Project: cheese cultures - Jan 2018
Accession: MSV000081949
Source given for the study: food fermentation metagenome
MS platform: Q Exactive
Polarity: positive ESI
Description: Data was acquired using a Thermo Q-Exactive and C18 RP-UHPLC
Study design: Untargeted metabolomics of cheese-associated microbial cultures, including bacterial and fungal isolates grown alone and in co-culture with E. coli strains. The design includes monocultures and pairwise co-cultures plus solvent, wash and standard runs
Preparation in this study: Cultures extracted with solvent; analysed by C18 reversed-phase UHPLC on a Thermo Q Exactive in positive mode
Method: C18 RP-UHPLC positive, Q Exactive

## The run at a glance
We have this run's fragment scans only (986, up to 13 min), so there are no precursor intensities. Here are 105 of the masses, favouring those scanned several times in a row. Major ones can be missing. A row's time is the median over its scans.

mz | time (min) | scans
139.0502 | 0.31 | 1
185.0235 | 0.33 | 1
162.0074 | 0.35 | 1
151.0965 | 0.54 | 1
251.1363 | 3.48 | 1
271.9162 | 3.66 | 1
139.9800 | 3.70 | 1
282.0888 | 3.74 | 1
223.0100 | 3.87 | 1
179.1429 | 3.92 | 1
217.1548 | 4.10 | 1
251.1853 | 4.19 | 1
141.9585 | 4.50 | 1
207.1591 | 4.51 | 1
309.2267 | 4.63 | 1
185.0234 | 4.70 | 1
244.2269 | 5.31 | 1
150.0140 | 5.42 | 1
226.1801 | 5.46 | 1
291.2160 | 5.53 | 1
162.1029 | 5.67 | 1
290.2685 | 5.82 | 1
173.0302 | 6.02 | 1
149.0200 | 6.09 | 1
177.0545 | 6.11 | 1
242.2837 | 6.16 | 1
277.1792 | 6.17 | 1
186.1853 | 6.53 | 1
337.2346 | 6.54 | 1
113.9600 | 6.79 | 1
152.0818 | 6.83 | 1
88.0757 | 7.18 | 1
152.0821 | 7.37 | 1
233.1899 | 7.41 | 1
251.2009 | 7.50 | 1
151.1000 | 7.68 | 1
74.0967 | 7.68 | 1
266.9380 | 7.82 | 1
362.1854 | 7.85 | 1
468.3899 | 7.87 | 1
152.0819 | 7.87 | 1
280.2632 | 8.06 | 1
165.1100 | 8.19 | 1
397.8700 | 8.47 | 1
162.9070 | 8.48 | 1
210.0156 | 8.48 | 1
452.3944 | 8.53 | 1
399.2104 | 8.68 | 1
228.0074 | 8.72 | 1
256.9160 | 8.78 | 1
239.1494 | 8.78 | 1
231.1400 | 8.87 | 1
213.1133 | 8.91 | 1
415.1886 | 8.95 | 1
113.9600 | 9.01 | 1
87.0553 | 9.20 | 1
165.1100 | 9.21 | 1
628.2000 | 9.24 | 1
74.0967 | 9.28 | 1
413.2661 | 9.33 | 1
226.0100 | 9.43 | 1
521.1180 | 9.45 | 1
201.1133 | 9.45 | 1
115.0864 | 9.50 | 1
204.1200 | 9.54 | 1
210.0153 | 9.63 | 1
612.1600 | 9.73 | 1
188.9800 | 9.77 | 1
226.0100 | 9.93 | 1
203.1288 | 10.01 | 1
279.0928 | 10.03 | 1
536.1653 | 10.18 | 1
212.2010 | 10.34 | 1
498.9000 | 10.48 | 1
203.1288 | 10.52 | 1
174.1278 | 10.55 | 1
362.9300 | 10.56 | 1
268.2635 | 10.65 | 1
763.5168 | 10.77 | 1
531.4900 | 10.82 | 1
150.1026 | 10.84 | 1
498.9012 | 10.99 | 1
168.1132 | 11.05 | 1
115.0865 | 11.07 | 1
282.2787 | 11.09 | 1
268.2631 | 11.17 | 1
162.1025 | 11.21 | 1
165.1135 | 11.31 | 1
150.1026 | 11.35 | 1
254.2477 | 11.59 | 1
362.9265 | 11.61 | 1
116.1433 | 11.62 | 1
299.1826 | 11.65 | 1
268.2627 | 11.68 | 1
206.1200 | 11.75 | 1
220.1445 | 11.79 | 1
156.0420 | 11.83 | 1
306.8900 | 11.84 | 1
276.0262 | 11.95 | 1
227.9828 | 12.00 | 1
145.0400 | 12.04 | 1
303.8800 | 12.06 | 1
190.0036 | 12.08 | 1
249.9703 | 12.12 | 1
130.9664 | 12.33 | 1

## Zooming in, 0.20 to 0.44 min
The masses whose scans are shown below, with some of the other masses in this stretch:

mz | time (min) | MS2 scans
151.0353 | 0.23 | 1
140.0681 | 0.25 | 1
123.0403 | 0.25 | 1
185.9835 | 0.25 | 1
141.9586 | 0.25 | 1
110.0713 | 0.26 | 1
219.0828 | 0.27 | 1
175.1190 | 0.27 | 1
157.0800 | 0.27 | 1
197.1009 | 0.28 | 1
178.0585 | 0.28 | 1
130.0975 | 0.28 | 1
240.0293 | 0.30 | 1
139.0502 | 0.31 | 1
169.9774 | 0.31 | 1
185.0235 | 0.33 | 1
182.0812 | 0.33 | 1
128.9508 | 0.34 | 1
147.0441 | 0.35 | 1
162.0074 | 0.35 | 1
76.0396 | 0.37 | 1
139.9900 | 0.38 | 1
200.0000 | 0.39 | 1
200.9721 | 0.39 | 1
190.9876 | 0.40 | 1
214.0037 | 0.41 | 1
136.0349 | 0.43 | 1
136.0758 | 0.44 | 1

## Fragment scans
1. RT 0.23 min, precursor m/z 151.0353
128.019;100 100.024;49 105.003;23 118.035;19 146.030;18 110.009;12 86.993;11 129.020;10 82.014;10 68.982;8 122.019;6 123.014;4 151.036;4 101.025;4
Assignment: Probably not a sample metabolite as such: magnesium adduct ion, MgC5H7N2O2+. (p = 0.79)

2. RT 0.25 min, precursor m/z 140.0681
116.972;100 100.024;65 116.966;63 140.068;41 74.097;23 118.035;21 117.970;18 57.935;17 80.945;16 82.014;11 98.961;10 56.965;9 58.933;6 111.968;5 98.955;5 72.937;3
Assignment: Ion formula probably C5H11NNaO2+. This ion alone may not settle the call. Some main peaks are unassigned, so the spectrum may be mixed.

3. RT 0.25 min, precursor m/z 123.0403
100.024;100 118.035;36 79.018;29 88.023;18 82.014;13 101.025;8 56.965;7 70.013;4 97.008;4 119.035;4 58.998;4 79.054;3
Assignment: Probably not a sample metabolite as such: magnesium adduct ion, MgC4H7N2O+. This scan alone may not settle the call. (p = 0.85)

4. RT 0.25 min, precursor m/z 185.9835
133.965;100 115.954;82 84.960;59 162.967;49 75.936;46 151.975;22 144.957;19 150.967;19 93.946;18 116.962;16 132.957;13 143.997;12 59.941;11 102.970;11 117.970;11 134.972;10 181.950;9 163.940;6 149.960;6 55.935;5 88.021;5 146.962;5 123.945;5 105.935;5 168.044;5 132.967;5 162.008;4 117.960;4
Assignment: Reads as inorganic or metal-containing ion. (p = 0.80)

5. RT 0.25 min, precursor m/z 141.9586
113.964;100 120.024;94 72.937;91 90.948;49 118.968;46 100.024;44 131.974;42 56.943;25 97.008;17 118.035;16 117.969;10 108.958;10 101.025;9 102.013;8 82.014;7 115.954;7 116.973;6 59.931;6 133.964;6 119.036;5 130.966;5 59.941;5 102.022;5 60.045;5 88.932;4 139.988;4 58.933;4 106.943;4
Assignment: Reads as inorganic or metal-containing ion. (p = 0.80)

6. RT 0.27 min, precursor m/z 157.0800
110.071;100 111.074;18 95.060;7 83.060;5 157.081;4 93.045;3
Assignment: [M+H]+ of C6H9N3O2, probably histidine, NC(Cc1c[nH]cn1)C(=O)O. (p = 0.85) Likely class: Carboxylic acids and derivatives. The selected precursor is its M+1 isotope peak.

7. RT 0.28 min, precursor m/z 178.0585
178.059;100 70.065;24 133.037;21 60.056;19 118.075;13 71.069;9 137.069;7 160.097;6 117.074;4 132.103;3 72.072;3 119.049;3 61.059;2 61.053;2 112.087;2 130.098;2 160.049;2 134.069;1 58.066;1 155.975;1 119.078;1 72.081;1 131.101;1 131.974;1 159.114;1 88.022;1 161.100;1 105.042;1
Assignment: [M+Na]+ of C6H9N3O2, probably histidine, NC(Cc1c[nH]cn1)C(=O)O. This scan alone may not settle the call. (p = 0.78).
Possible structures for C6H9N3O2 [M+Na]+ (probability): histidine, NC(Cc1c[nH]cn1)C(=O)O, p=78%; 2-(2-amino-1H-imidazol-5-yl)propanoic acid, CC(C(=O)O)c1cnc(N)[nH]1, p=5%; not listed, p=17%
Peaks: 58.066 C3H8N+ loss of C3HN2NaO2; 70.065 C4H8N+ loss of C2HN2NaO2; 133.037 C5H6N2NaO+ loss of CH3NO; 134.069 C5H9N3Na+ loss of CO2; 160.049 C6H7N3NaO+ loss of H2O; 178.059 C6H9N3NaO2+ precursor

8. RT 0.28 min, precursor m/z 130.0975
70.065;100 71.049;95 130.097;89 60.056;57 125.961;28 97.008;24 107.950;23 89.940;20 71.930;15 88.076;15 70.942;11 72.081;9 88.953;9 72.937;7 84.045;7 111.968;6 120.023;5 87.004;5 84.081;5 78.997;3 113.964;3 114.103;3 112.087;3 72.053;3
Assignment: Ion formula C5H12N3O+; adduct and structure open. May be an in-source fragment. (p = 0.95).
Peaks: 70.065 C4H8N+ loss of CH4N2O; 71.049 C4H7O+ loss of CH5N3; 72.081 C4H10N+ loss of CH2N2O; 84.045 C4H6NO+ loss of CH6N2; 88.076 C4H10NO+ loss of CH2N2; 130.097 C5H12N3O+ precursor

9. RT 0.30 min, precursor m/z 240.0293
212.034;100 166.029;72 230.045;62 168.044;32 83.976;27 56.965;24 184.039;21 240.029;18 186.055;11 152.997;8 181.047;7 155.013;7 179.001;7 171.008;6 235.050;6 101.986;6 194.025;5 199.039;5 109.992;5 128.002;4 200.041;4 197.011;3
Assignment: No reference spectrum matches. Formula: undetermined. Neutral losses: CO to 212.034, C2H2O3 to 166.029.

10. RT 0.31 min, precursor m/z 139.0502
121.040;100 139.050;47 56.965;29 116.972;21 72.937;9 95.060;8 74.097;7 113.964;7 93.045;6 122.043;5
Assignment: [M+H]+ of C6H6N2O2; best candidate, uncertain: Urocanic acid, O=C(O)C=Cc1cnc[nH]1. (p = 0.69). Likely class: Azoles.
Possible structures for C6H6N2O2 [M+H]+ (probability): Urocanic acid, O=C(O)C=Cc1cnc[nH]1, p=69%; 2-(1H-pyrimidin-6-ylidene)acetic acid, O=C(O)C=C1C=CN=CN1, p=9%; not listed, p=22%
Peaks: 93.045 C5H5N2+ loss of CH2O2; 95.060 C5H7N2+ loss of CO2; 121.040 C6H5N2O+ loss of H2O; 139.050 C6H7N2O2+ precursor

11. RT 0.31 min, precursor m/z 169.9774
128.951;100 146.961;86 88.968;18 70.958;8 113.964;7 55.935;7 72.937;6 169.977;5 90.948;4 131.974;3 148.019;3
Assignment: Reads as inorganic or metal-containing ion. (p = 0.80)

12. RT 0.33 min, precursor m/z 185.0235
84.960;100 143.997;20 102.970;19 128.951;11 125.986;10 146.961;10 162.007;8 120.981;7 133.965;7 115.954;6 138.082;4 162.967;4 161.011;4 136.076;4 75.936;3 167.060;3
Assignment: Probably not a sample metabolite as such: calcium adduct ion, CaC5H9N2O3+. (p = 0.93)

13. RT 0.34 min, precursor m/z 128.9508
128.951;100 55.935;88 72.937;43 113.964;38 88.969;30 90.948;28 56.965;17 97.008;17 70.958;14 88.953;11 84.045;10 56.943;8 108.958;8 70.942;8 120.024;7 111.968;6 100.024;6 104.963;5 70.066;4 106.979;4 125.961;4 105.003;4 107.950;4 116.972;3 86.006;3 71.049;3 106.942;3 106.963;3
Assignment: Reads as inorganic or metal-containing ion. (p = 0.80)

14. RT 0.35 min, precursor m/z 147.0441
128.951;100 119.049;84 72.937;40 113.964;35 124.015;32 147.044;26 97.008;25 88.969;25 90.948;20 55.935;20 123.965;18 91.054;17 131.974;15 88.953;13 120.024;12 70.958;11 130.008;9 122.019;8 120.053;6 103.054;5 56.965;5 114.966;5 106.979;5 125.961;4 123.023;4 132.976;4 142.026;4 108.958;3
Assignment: Ion formula probably C9H7O2+. May be an in-source fragment. Some main peaks are unassigned, so the spectrum may be mixed.

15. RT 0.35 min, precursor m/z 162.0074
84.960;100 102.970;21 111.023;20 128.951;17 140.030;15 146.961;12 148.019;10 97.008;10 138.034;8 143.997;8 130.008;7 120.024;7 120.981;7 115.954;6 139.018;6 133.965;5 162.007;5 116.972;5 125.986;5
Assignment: Reads as inorganic or metal-containing ion. (p = 0.80)

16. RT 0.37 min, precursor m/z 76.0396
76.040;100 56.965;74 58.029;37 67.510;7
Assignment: Ion formula C2H6NO2+; adduct and structure open.

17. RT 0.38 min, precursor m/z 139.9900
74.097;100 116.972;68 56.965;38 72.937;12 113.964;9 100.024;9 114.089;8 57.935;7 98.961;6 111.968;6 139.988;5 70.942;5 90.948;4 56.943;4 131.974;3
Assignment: Reads as inorganic or metal-containing ion. (p = 0.80)

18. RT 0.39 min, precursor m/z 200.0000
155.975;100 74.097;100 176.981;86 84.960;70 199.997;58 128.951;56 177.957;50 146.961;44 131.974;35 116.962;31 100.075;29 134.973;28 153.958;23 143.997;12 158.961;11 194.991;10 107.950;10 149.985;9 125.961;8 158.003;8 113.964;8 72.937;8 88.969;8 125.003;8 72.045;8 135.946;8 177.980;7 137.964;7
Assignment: Reads as inorganic or metal-containing ion. (p = 0.80)

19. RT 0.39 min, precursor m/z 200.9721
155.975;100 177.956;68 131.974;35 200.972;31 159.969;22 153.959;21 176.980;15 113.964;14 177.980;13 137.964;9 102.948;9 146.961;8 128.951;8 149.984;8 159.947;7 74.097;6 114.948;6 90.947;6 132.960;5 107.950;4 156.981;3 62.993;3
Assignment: Reads as inorganic or metal-containing ion. (p = 0.80)

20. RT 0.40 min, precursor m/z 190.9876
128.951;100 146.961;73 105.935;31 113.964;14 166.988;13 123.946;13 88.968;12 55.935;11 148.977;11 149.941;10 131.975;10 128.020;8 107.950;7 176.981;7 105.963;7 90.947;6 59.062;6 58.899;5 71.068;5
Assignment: Reads as inorganic or metal-containing ion. (p = 0.80)

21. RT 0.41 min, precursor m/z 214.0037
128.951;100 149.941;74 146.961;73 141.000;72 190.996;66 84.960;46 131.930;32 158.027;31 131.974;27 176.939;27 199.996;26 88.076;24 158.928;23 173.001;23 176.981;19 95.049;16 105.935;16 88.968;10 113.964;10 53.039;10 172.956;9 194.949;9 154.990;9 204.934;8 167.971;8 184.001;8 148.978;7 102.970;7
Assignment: Reads as inorganic or metal-containing ion. (p = 0.80)

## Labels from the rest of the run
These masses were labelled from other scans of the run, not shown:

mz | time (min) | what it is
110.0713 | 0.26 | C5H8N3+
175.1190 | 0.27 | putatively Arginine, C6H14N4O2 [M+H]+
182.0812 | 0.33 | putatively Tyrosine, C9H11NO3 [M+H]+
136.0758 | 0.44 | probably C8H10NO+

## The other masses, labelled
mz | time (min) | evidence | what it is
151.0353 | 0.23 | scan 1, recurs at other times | probably a magnesium adduct ion (perhaps background, or a peak's tail)
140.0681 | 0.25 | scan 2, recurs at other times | tentatively C5H11NNaO2+ (the spectrum may be mixed) (perhaps background, or a peak's tail)
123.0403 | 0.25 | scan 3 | probably a magnesium adduct ion
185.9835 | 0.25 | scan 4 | probably an inorganic or metal-containing ion
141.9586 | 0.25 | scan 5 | probably an inorganic or metal-containing ion
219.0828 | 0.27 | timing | probably [M+2Na-H]+ of the molecule that gives 175.1190 (putatively Arginine)
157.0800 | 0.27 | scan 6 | perhaps an isotope peak of C6H10N3O2+
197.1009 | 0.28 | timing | probably [M+Na]+ of the molecule that gives 175.1190 (putatively Arginine)
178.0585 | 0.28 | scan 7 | likely histidine, C6H9N3O2 [M+Na]+
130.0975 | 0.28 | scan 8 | C5H12N3O+
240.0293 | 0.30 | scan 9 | no label
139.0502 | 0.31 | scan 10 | tentatively Urocanic acid, C6H6N2O2 [M+H]+
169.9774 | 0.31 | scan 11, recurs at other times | probably an inorganic or metal-containing ion (perhaps background, or a peak's tail)
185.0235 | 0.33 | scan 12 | probably a calcium adduct ion
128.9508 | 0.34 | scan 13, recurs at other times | probably an inorganic or metal-containing ion (perhaps background, or a peak's tail)
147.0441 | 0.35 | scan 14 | tentatively C9H7O2+ (the spectrum may be mixed)
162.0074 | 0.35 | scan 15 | probably an inorganic or metal-containing ion
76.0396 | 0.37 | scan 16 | probably C2H6NO2+
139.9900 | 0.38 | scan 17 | probably an inorganic or metal-containing ion
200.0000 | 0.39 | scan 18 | probably an inorganic or metal-containing ion
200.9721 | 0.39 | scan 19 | probably an inorganic or metal-containing ion
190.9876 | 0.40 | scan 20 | probably an inorganic or metal-containing ion
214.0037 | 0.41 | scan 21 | probably an inorganic or metal-containing ion
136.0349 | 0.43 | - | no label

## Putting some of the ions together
- At 0.27 min, 3 masses probably come from one molecule, putatively Arginine (C6H14N4O2): 175.1190 [M+H]+, 197.1009 [M+Na]+ and 219.0828 [M+2Na-H]+.